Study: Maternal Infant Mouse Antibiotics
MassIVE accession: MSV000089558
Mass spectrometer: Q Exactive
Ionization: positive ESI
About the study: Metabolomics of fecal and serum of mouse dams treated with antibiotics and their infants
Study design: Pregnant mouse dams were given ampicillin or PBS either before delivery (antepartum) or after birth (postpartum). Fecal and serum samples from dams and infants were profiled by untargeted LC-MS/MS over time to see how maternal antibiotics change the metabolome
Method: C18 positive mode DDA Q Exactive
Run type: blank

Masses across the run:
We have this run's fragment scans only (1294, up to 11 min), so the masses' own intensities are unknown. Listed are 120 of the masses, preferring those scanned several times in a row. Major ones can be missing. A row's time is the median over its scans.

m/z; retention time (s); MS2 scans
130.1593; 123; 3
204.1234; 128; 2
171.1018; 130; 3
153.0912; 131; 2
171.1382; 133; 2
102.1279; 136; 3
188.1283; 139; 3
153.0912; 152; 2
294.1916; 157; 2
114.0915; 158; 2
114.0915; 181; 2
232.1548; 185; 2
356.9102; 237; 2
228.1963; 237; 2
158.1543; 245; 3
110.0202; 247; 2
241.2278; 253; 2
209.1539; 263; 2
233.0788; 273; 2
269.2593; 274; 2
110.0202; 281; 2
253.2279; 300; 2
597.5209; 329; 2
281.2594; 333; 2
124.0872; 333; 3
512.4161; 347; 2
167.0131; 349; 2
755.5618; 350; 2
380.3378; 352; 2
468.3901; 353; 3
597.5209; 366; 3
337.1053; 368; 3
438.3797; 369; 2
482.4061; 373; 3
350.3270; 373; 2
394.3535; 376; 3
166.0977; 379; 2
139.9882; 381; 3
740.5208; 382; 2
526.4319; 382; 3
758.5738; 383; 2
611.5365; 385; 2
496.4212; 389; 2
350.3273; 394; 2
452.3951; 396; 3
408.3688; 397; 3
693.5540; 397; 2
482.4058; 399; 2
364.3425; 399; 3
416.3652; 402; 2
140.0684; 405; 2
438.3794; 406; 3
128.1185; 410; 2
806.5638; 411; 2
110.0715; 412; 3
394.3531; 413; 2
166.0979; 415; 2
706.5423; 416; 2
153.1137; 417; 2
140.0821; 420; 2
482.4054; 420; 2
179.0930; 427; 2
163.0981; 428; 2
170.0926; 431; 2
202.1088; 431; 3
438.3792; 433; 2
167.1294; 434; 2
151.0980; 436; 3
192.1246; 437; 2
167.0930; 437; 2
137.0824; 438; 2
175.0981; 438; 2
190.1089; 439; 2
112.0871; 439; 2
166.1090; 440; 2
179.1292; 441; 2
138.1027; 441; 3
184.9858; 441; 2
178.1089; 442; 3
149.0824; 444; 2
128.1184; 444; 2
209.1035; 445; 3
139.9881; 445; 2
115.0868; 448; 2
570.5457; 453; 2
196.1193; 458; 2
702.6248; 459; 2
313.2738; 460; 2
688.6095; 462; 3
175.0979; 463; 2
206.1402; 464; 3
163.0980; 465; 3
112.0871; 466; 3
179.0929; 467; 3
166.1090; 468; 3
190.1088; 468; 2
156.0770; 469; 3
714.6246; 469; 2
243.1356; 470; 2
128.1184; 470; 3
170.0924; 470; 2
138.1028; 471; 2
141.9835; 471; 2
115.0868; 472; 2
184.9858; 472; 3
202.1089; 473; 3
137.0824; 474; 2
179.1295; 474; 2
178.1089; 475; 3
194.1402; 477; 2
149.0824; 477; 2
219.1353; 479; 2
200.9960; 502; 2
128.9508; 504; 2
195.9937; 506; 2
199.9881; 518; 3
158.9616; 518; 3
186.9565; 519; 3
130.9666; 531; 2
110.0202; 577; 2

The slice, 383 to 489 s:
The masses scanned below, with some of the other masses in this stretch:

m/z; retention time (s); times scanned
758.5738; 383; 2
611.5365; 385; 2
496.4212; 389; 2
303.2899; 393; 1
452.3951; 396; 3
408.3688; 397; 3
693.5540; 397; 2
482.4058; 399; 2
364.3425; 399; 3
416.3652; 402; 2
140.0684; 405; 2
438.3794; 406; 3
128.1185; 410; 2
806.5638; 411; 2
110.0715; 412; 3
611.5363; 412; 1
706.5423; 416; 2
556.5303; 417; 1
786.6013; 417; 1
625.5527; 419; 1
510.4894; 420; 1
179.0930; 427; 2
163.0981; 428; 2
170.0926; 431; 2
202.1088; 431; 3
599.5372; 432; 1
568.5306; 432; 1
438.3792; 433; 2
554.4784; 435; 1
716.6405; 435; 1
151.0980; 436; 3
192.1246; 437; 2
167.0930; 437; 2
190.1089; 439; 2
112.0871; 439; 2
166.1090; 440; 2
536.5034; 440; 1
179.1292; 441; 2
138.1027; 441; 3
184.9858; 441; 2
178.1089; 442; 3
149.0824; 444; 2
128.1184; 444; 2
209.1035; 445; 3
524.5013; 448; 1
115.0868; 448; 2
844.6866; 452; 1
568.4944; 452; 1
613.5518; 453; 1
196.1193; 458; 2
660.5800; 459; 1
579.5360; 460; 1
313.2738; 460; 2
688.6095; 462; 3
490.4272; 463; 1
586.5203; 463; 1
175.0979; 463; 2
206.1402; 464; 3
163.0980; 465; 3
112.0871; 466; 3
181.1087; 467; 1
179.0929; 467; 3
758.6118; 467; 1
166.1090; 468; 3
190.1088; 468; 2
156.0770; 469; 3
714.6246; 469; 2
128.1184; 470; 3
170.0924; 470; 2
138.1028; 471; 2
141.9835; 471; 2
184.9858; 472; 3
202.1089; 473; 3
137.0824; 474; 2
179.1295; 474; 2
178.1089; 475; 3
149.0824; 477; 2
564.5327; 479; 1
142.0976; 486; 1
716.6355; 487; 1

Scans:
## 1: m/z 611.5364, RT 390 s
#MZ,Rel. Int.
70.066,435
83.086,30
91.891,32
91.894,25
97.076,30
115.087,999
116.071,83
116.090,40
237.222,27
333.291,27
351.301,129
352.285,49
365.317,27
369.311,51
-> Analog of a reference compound (CCCCCCCCCCCCCCC(=O)OC(CCCCCCC)CCCCCCC(=O)NC(CCCN)C(=O)O); mass difference +14.0157, +CH2. (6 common, 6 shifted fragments) So [M+H]+ of C36H70N2O5. The formula is firmer than the structure.

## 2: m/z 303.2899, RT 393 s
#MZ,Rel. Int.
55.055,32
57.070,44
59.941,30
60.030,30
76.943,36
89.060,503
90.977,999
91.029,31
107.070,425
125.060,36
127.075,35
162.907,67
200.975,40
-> Ion formula probably C18H39O3+.

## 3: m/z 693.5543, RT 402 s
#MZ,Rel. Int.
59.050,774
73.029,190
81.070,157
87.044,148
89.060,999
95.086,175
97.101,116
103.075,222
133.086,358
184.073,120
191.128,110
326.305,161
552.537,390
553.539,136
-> Mass differences fit C2H8NO4P to 552.537. Small ions: 95.086 C7H11+, 89.060 C4H9O2+, 81.070 C6H9+, 73.029 C3H5O2+, 59.050 C3H7O+. Possible markers: 89.060 (polyethylene glycol unit). Formula: undetermined. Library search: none.

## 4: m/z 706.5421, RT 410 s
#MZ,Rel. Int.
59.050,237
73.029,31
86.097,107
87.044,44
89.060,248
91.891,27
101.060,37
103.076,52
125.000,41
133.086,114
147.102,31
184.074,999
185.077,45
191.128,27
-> Assigned ions: 184.074 C5H15NO4P+, 103.076 C5H11O2+, 86.097 C5H12N+, 59.050 C3H7O+. [M+H]+ of PC 30:0, C38H76NO8P (rule-based lipid annotation). Only the total of carbons and double bonds is known.

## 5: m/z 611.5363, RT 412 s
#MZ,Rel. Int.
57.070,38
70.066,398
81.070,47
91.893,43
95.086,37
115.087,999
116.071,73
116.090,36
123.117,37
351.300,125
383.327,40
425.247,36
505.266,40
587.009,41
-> Fragments: 383.327 C22H43N2O3+, 351.300 C21H39N2O2+, 116.071 C5H10NO2+, 115.087 C5H11N2O+, 81.070 C6H9+, 70.066 C4H8N+. Ion C36H71N2O5+, likely [M+H]+ of C36H70N2O5; structure open. Class: Carboxylic acids and derivatives.
Candidates for C36H70N2O5 [M+H]+, with the chance of each:
  CCCCCCCCCCCCCC(CC(=O)NC(CCCN)C(=O)O)OC(=O)CCCCCCCCCCCC(C)C (in silico), p=0.08
  CC(C)CCCCCCCCCCCC(=O)OC(CCCCCCCCCCC(C)C)CC(=O)NC(CCCN)C(=O)O (in silico), p=0.03
  not listed, p=0.89

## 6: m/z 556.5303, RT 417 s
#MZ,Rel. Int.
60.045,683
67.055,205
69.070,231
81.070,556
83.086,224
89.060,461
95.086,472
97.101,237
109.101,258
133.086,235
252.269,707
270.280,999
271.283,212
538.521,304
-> Ion C34H70NO4+, likely [M+H]+ of C34H69NO4; structure open.

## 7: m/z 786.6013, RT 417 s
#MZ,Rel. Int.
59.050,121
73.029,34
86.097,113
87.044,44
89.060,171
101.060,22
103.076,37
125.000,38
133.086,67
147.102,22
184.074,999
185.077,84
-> PC 36:2, C44H84NO8P, [M+H]+; phosphatidylcholine by its class-specific fragments.

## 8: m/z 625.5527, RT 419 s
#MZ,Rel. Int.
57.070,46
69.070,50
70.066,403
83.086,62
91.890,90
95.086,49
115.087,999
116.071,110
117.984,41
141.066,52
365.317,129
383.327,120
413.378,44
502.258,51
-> Ion C37H73N2O5+, likely [M+H]+ of C37H72N2O5; structure open. Class: Carboxylic acids and derivatives.
Candidates for C37H72N2O5 [M+H]+, with the chance of each:
  Ornithine-containing lipid, CC(C)CCCCCCCCCCCC(=O)OC(CCCCCCCCCCCC(C)C)CC(=O)NC(CCCN)C(=O)O, p=0.15
  CCCCCCCCCCCCCCC(CC(=O)NC(CCCN)C(=O)O)OC(=O)CCCCCCCCCCCC(C)C (in silico), p=0.06
  CCCCCCCCCCCCCCC(=O)OC(CCCCCCCCCCCCCC)CC(=O)NC(CCCN)C(=O)O (in silico), p=0.03
  not listed, p=0.76

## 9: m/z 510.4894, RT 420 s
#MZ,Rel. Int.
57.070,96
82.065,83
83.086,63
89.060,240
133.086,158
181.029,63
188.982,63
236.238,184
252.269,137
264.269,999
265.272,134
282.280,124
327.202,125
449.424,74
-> [M+H]+ of Cer 18:1;O2/14:0, C32H63NO3 (rule-based lipid annotation). Double-bond positions are not determined.

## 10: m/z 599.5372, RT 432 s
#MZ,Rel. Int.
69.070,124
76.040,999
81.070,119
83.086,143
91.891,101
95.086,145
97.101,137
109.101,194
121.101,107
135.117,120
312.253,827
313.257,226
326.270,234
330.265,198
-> Ion formula probably C38H72NaO3+. This ion alone may not settle the call. Some main peaks are unassigned, so the spectrum may be mixed.

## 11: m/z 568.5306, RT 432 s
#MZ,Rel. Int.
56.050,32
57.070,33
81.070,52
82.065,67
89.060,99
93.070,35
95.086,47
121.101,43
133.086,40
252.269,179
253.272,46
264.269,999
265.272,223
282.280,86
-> Ion C35H70NO4+, likely [M+H]+ of C35H69NO4; structure open. Class: Sphingolipids.
Candidates for C35H69NO4 [M+H]+, with the chance of each:
  CCCCCCCCCCCCCC=CC(O)C(CO)NC(=O)CCCCCCCCCCCCCCCOC, p=0.18
  not listed, p=0.82

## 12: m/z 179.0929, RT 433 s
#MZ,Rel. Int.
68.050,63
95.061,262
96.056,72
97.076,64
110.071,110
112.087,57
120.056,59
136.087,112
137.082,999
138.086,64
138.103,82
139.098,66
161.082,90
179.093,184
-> Mass differences fit C2H2O to 137.082, HNCO to 136.087. Ion C8H11N4O+, likely [M+H]+ of C8H10N4O; structure open.

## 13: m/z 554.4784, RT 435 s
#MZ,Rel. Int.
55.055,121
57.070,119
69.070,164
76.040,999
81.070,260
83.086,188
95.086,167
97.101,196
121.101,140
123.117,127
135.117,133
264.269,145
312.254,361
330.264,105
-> Ion C33H64NO5+, likely [M+H]+ of C33H63NO5; structure open. Class: Carboxylic acids and derivatives.
Candidates for C33H63NO5 [M+H]+, with the chance of each:
  Topostin B-553, CCCCCCCCCCCCCC(CC(=O)NCC(=O)O)OC(=O)CCCCCCCCCCCC(C)C, p=0.15
  CC(C)CCCCCCCCCCCC(=O)OC(CCCCCCCCCCC(C)C)CC(=O)NCC(=O)O, p=0.12
  not listed, p=0.73

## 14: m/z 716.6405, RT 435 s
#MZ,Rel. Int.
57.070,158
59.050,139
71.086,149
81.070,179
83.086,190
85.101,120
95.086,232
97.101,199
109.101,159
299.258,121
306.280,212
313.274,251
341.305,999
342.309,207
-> Ion formula C42H86NO7+; adduct and structure open.

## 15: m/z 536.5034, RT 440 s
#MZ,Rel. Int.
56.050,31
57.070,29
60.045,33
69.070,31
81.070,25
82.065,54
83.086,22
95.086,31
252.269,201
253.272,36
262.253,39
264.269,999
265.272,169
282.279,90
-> Peaks explained: 264.269 C18H34N+, 252.269 C17H34N+. Fragments are those of a ceramide. Mass fits Cer 18:1;O2/16:1, C34H65NO3, as [M+H]+.

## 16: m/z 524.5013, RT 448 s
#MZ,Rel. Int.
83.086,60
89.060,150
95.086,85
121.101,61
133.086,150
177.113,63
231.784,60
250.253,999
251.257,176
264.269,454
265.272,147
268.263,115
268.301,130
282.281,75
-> Small ions: 121.101 C9H13+, 95.086 C7H11+, 89.060 C4H9O2+, 83.086 C6H11+. Possible markers: 89.060 (polyethylene glycol unit). Formula: undetermined. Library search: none.

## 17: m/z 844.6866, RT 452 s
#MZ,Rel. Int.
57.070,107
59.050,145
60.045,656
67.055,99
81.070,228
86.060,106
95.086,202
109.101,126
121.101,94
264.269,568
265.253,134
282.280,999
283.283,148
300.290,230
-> Ion C48H94NO10+, likely [M+H]+ of C48H93NO10; structure open.

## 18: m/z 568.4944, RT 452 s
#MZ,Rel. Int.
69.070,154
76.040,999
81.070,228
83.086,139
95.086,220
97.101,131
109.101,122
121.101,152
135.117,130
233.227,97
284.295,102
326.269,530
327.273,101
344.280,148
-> Ion C34H66NO5+, likely [M+H]+ of C34H65NO5; structure open. Class: Carboxylic acids and derivatives.
Candidates for C34H65NO5 [M+H]+, with the chance of each:
  CC(C)CCCCCCCCCCCC(=O)OC(CCCCCCCCCCCC(C)C)CC(=O)NCC(=O)O, p=0.48
  not listed, p=0.52

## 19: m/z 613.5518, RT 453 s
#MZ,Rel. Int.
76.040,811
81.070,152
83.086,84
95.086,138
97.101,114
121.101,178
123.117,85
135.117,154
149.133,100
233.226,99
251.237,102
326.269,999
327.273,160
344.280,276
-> Ion formula probably C36H73N2O5+. This ion alone may not settle the call.

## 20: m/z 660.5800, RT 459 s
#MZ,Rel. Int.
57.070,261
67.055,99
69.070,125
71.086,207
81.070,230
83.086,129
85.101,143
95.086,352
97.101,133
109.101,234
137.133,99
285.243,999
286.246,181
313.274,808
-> Ion C38H78NO7+, likely [M+NH4]+ of C38H74O7; structure open.

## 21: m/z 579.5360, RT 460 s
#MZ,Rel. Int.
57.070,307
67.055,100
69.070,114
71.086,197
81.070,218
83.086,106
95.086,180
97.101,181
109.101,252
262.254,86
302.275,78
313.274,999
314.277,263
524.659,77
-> Ion formula probably C37H71O4+. Class: Glycerolipids.

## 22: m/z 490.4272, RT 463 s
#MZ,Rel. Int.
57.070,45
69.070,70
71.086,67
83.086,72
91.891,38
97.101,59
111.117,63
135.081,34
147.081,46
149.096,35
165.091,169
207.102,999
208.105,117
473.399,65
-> Fragments: 207.102 C12H15O3+, 165.091 C10H13O2+, 111.117 C8H15+, 83.086 C6H11+, 71.086 C5H11+, 69.070 C5H9+. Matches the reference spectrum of alpha-TOCHOPHERYL ACETATE. Formula C31H52O3, ion [M+NH4]+, structure CC(=O)Oc1c(C)c(C)c2c(c1C)CCC(C)(CCCC(C)CCCC(C)CCCC(C)C)O2. Chain, branch and double-bond positions are not determined. (Prenol lipids)

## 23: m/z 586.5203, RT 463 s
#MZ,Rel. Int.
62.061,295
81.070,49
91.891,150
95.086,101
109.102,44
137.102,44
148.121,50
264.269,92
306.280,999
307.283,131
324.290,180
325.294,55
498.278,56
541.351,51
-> Ion C38H68NO3+, likely [M+H]+ of C38H67NO3; structure open. Class: Fatty Acyls.
Candidates for C38H67NO3 [M+H]+, with the chance of each:
  CCCCCC=CCC=CCCCCCCCC(=O)NCCOC(=O)CCCCCCCC=CCC=CCCCCC (in silico), p=0.17
  CCCCCC=CCC=CCCCCCCCC(=O)N(CCO)C(=O)CCCCCCCC=CCC=CCCCCC, p=0.14
  not listed, p=0.69

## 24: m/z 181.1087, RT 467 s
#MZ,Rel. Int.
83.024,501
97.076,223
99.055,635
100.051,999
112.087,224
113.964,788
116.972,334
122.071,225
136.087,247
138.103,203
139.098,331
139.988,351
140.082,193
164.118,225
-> Ion formula C8H13N4O+; adduct and structure open. This ion alone may not settle the call.

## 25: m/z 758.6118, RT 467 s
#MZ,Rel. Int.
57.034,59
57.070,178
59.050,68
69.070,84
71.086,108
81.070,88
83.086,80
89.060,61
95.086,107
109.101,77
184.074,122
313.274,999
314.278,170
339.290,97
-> Small ions: 95.086 C7H11+, 81.070 C6H9+, 71.086 C5H11+, 69.070 C5H9+, 57.070 C4H9+. Tentative formulas, best first: C43H84NO9+, score 0.25; C50H80NO4+, score 0.19. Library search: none.

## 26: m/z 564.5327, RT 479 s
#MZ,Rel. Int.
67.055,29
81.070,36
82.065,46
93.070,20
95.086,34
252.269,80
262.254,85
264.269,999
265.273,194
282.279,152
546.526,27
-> Assigned ions: 282.279 C18H36NO+, 264.269 C18H34N+, 262.254 C18H32N+, 252.269 C17H34N+, 82.065 C5H8N+. Lipid: Cer 18:1;O2/18:1 (C36H69NO3, [M+H]+).

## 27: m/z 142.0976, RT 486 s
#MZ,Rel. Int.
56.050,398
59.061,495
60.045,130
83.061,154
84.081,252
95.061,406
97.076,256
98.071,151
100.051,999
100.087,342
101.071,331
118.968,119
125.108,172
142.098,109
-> Ion formula C6H12N3O+; adduct and structure open.

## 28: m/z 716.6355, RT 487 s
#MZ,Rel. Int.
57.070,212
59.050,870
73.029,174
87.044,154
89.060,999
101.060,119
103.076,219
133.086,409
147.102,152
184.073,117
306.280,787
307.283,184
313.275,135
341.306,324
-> Small ions: 89.060 C4H9O2+, 87.044 C4H7O2+, 73.029 C3H5O2+, 59.050 C3H7O+, 57.070 C4H9+. Possible markers: 89.060 (polyethylene glycol unit). Formula: undetermined. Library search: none.

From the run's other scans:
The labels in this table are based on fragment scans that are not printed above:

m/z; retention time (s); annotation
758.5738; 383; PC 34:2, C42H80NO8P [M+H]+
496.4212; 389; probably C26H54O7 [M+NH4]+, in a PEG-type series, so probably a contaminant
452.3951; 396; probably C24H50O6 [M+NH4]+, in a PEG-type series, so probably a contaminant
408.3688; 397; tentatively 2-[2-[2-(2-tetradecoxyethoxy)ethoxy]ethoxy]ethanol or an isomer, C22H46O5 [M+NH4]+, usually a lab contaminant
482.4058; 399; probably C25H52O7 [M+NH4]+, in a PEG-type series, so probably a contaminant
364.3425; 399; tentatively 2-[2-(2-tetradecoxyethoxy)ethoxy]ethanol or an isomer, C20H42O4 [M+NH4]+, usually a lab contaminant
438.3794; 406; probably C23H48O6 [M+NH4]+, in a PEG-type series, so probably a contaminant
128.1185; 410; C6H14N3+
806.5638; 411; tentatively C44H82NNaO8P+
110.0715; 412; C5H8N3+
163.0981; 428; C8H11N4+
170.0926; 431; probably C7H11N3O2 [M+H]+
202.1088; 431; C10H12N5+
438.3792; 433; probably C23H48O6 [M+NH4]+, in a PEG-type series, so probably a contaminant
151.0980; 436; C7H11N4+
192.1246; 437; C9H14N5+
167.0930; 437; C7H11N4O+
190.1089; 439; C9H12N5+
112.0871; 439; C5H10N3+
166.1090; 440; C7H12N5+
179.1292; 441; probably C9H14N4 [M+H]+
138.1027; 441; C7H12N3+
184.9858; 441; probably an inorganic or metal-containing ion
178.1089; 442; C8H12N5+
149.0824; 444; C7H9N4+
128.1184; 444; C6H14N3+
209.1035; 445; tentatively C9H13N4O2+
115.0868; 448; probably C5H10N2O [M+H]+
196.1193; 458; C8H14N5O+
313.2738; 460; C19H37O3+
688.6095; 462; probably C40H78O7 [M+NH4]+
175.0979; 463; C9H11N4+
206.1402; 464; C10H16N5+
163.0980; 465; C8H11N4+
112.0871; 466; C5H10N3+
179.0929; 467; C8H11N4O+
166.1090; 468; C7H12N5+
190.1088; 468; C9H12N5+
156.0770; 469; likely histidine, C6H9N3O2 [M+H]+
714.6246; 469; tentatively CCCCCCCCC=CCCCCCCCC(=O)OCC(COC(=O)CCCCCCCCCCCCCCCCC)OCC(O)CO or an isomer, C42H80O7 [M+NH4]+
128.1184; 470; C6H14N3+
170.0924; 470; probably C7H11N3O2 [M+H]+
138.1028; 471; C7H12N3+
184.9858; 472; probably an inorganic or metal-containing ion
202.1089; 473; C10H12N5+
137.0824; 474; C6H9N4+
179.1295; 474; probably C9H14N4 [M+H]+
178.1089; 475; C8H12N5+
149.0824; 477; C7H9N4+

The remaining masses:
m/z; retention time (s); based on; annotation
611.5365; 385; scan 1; probably C36H70N2O5 [M+H]+
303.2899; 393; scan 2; tentatively C18H39O3+
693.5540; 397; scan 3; unassigned
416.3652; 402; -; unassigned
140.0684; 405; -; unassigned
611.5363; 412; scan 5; probably C36H70N2O5 [M+H]+
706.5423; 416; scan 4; PC 30:0, C38H76NO8P [M+H]+
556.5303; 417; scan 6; probably C34H69NO4 [M+H]+
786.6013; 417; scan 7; PC 36:2, C44H84NO8P [M+H]+
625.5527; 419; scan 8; probably C37H72N2O5 [M+H]+
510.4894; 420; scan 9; Cer 18:1;O2/14:0, C32H63NO3 [M+H]+
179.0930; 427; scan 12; probably C8H10N4O [M+H]+
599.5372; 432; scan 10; tentatively C38H72NaO3+ (the spectrum may be mixed)
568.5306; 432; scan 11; probably C35H69NO4 [M+H]+
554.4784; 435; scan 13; probably C33H63NO5 [M+H]+
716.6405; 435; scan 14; C42H86NO7+
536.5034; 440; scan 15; Cer 18:1;O2/16:1, C34H65NO3 [M+H]+
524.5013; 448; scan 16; unassigned
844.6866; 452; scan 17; probably C48H93NO10 [M+H]+
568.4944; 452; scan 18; probably C34H65NO5 [M+H]+
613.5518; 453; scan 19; tentatively C36H73N2O5+
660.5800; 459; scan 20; probably C38H74O7 [M+NH4]+
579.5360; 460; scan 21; tentatively C37H71O4+
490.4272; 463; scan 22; putatively alpha-TOCHOPHERYL ACETATE or an isomer, C31H52O3 [M+NH4]+
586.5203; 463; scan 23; probably C38H67NO3 [M+H]+
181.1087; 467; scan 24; probably C8H13N4O+
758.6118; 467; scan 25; unassigned
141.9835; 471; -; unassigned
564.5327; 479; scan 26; Cer 18:1;O2/18:1, C36H69NO3 [M+H]+
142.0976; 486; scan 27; C6H12N3O+
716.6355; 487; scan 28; unassigned